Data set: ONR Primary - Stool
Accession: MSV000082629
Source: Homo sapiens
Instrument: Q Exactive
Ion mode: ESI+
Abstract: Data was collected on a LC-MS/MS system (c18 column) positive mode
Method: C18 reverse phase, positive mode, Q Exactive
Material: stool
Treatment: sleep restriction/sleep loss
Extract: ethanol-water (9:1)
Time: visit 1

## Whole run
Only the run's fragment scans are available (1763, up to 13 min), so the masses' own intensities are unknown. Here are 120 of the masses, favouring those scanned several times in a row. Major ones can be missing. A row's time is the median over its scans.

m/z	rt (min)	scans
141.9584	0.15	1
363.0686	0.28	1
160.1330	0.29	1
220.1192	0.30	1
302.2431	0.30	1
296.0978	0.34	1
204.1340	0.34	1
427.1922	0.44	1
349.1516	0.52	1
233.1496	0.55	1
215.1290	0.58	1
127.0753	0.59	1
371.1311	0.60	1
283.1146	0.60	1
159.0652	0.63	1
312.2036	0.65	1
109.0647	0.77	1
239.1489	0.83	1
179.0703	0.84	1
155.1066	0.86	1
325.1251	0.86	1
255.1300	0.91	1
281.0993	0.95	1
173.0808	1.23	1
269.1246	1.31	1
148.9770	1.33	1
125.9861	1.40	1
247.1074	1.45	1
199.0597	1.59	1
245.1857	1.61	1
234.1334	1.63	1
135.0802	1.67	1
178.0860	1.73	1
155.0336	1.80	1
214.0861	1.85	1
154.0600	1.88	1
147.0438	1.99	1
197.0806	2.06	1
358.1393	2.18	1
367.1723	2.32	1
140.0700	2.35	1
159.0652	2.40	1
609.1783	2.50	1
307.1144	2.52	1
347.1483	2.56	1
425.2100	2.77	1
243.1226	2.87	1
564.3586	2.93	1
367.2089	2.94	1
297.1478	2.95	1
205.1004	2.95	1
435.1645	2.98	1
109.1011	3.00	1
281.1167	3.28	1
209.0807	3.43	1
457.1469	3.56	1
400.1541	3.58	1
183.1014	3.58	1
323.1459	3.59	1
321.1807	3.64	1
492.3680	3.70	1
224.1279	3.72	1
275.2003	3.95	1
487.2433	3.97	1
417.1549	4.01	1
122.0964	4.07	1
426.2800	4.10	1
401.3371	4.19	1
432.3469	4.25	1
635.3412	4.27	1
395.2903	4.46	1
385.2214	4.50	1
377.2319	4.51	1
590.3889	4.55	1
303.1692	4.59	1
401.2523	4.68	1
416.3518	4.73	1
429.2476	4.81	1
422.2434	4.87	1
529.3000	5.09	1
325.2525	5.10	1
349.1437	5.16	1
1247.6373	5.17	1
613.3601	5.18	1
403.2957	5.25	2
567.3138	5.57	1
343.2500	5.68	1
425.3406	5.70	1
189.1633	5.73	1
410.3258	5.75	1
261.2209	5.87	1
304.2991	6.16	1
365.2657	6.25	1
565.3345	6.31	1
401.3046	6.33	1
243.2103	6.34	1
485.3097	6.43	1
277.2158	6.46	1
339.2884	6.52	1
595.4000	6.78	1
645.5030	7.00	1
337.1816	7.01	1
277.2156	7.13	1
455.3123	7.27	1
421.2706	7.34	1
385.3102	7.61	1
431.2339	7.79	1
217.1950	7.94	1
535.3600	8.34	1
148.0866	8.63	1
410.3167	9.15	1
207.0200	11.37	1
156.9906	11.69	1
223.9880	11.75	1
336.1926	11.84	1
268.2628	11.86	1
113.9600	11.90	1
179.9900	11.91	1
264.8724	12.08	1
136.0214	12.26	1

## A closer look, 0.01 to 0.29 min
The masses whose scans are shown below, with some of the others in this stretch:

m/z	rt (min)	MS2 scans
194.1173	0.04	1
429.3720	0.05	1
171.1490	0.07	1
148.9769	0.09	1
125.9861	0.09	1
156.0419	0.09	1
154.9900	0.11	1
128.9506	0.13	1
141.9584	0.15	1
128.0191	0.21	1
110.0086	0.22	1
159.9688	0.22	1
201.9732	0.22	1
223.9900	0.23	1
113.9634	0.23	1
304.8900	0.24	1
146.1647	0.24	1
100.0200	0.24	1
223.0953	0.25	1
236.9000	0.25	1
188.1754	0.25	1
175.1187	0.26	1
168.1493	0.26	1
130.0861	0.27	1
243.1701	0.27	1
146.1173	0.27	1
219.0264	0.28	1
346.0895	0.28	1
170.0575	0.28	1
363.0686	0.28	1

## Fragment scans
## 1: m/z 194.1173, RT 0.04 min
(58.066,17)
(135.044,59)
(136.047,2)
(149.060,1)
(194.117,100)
Tentatively (4-carboxyphenyl)methyl-trimethylazanium, C[N+](C)(C)Cc1ccc(C(=O)O)cc1 or a related isomer (C11H16NO2, [M]+).
Peak assignments:
- 58.066 C3H8N+
- 135.044 C8H7O2+
- 194.117 C11H16NO2+ (precursor)
Possible structures for C11H16NO2 [M]+ (probability):
- (4-carboxyphenyl)methyl-trimethylazanium, C[N+](C)(C)Cc1ccc(C(=O)O)cc1, p=35%
- (3-carboxyphenyl)methyl-trimethylazanium, C[N+](C)(C)Cc1cccc(C(=O)O)c1, p=6%
- none of these, p=59%

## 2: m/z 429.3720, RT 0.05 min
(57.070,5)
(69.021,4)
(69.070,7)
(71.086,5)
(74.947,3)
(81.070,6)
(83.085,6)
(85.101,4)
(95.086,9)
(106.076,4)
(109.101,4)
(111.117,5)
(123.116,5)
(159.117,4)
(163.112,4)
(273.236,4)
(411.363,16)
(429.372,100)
Composition C29H49O2+; not identified further. A better scan would help confirm this.
Peak assignments:
- 57.070 C4H9+
- 69.070 C5H9+
- 71.086 C5H11+
- 81.070 C6H9+
- 83.085 C6H11+
- 85.101 C6H13+
- 95.086 C7H11+
- 109.101 C8H13+
- 111.117 C8H15+
- 123.116 C9H15+
- 159.117 C12H15+
- 163.112 C11H15O+
- 411.363 C29H47O+
- 429.372 C29H49O2+ (precursor)

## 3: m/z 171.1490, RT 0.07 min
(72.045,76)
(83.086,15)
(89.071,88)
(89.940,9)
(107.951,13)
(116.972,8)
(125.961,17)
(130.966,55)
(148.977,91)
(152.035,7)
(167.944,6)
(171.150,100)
Ion formula probably C9H19N2O+.

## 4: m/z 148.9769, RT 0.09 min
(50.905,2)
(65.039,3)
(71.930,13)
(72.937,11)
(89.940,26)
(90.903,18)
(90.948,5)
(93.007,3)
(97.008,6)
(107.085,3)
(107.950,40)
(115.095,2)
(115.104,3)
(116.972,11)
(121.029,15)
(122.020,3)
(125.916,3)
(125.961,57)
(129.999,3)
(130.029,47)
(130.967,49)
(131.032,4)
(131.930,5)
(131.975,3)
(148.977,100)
Reads as inorganic or metal-containing ion.

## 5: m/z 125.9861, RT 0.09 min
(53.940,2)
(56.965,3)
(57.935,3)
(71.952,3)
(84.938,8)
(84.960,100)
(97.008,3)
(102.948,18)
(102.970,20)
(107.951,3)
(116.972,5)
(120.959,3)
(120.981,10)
Reads as inorganic or metal-containing ion.

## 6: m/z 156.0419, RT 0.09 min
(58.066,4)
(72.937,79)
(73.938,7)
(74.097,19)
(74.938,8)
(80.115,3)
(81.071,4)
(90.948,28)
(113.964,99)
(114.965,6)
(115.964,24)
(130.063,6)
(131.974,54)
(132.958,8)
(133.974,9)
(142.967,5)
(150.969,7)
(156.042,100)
Reads as inorganic or metal-containing ion. A better scan would help confirm this.

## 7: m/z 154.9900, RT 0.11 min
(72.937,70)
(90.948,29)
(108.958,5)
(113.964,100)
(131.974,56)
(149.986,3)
Reads as inorganic or metal-containing ion.

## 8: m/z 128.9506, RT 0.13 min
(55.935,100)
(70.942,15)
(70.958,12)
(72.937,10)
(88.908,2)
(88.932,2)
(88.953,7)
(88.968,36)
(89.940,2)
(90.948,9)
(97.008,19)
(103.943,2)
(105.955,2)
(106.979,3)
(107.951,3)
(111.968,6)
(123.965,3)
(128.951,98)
Reads as inorganic or metal-containing ion.

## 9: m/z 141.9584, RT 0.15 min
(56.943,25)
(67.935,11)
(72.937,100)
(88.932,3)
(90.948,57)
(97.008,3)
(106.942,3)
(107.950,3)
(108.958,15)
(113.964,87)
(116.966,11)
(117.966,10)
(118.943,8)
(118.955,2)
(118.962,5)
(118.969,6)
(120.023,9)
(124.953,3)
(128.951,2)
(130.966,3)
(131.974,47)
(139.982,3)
Reads as inorganic or metal-containing ion.

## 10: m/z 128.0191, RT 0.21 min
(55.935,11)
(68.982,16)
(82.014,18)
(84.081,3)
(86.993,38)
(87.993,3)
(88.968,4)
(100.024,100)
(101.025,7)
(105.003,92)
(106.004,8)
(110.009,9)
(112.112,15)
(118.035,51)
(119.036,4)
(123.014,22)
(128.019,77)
Probably not a sample metabolite as such: magnesium adduct ion, MgC3H6NO3+.

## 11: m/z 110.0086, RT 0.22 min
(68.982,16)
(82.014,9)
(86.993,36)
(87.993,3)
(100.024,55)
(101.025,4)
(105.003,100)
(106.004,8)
Probably not a sample metabolite as such: magnesium adduct ion, MgC3H4NO2+.

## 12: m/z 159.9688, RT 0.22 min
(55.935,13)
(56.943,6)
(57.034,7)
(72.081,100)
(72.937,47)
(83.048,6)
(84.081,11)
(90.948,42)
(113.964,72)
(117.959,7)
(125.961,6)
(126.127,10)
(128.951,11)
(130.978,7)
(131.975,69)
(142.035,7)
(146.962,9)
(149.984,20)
Reads as inorganic or metal-containing ion.

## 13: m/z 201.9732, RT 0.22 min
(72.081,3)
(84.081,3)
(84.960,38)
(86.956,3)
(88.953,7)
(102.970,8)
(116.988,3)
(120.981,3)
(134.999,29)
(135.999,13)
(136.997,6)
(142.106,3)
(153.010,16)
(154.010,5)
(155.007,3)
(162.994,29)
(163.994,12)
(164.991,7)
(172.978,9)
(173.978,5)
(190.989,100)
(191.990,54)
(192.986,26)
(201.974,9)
Probably not a sample metabolite as such: calcium adduct ion, CaC9H5NCl+.

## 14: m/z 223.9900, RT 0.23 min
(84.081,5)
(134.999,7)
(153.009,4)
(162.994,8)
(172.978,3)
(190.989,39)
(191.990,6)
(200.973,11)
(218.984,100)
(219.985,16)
Reads as metal adduct ion.

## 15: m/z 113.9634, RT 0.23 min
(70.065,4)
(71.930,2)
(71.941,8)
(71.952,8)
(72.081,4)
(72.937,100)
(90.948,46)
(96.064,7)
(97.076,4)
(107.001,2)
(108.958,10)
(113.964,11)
Probably not a sample metabolite as such: iron adduct ion, FeC2H4NO+.

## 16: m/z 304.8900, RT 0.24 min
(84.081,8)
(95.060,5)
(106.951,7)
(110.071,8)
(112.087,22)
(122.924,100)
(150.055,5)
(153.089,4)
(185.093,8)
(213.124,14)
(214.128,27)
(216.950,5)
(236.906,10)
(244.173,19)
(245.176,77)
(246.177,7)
Reads as inorganic or metal-containing ion. A better scan would help confirm this.

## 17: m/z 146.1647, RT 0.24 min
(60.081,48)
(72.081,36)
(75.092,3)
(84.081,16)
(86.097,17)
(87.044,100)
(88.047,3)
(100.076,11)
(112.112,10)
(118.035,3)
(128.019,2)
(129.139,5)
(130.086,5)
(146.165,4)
Composition C7H20N3+; not identified further.

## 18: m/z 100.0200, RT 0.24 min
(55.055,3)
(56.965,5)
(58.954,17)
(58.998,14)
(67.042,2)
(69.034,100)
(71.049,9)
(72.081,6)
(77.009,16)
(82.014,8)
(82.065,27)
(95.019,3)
No confident match or formula.

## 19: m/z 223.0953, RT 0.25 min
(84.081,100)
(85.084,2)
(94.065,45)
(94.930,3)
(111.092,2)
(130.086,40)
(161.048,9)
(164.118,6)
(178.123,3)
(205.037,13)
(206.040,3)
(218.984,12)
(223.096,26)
Formula candidates: C7H16ClN4O2+ 0.11. Low-mass fragments fit 130.086 C6H12NO2+, 94.065 C6H8N+, 84.081 C5H10N+. Possible markers: 84.081 (lysine or pipecolate immonium).

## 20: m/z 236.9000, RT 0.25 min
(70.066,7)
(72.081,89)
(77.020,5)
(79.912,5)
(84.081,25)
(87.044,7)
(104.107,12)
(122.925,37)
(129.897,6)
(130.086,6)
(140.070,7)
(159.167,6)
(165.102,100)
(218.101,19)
Unassigned.

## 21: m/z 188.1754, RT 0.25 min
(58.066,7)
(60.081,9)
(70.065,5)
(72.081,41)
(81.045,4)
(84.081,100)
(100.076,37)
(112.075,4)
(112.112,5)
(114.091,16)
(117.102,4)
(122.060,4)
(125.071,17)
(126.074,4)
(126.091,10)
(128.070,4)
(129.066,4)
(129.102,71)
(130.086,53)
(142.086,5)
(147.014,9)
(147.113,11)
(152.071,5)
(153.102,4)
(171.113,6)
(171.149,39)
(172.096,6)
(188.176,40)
[M+H]+ of C9H21N3O; best candidate, uncertain: N1-Acetylspermidine, CC(=O)NCCCNCCCCN.
Peak assignments:
- 58.066 C3H8N+
- 60.081 C3H10N+
- 70.065 C4H8N+
- 72.081 C4H10N+
- 84.081 C5H10N+
- 100.076 C5H10NO+
- 112.112 C7H14N+
- 114.091 C6H12NO+
- 117.102 C5H13N2O+
- 129.102 C6H13N2O+
- 171.149 C9H19N2O+
- 188.176 C9H22N3O+ (precursor)
Possible structures for C9H21N3O [M+H]+ (probability):
- N1-Acetylspermidine, CC(=O)NCCCNCCCCN, p=64%
- N8-Acetylspermidine, CC(=O)NCCCCNCCCN, p=3%
- none of these, p=33%

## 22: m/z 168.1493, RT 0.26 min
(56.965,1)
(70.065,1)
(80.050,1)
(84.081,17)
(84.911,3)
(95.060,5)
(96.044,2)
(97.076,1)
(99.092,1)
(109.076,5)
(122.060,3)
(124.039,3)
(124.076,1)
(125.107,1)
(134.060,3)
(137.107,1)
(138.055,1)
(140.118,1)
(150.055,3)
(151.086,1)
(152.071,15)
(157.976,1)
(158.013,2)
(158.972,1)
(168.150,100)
Ion C9H18N3+, likely [M+H]+ of C9H17N3; structure open.

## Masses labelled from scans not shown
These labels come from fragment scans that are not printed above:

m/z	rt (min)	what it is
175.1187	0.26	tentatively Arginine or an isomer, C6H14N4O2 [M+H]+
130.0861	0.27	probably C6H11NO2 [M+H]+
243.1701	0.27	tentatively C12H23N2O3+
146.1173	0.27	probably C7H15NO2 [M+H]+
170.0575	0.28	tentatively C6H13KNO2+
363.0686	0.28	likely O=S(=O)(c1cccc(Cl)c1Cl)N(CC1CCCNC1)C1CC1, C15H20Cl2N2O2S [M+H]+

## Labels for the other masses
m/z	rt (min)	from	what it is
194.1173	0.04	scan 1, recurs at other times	tentatively (4-carboxyphenyl)methyl-trimethylazanium or an isomer, C11H16NO2 [M]+, usually a lab contaminant (perhaps background, or a peak's tail)
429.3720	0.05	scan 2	probably C29H49O2+
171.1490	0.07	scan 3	tentatively C9H19N2O+
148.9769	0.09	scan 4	probably an inorganic or metal-containing ion
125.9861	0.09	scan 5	probably an inorganic or metal-containing ion
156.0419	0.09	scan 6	probably an inorganic or metal-containing ion
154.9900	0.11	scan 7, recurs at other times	probably an inorganic or metal-containing ion (perhaps background, or a peak's tail)
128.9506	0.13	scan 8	probably an inorganic or metal-containing ion
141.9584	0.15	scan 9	probably an inorganic or metal-containing ion
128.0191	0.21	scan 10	probably a magnesium adduct ion
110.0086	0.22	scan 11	probably a magnesium adduct ion
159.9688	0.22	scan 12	probably an inorganic or metal-containing ion
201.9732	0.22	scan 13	probably a calcium adduct ion
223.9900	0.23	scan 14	probably a metal adduct ion
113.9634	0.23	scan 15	probably an iron adduct ion
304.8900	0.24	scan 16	probably an inorganic or metal-containing ion
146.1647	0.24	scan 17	probably C7H20N3+
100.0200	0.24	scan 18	not assigned
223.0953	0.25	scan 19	not assigned
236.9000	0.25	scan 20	not assigned
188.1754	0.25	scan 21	tentatively N1-Acetylspermidine, C9H21N3O [M+H]+
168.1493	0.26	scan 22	probably C9H17N3 [M+H]+
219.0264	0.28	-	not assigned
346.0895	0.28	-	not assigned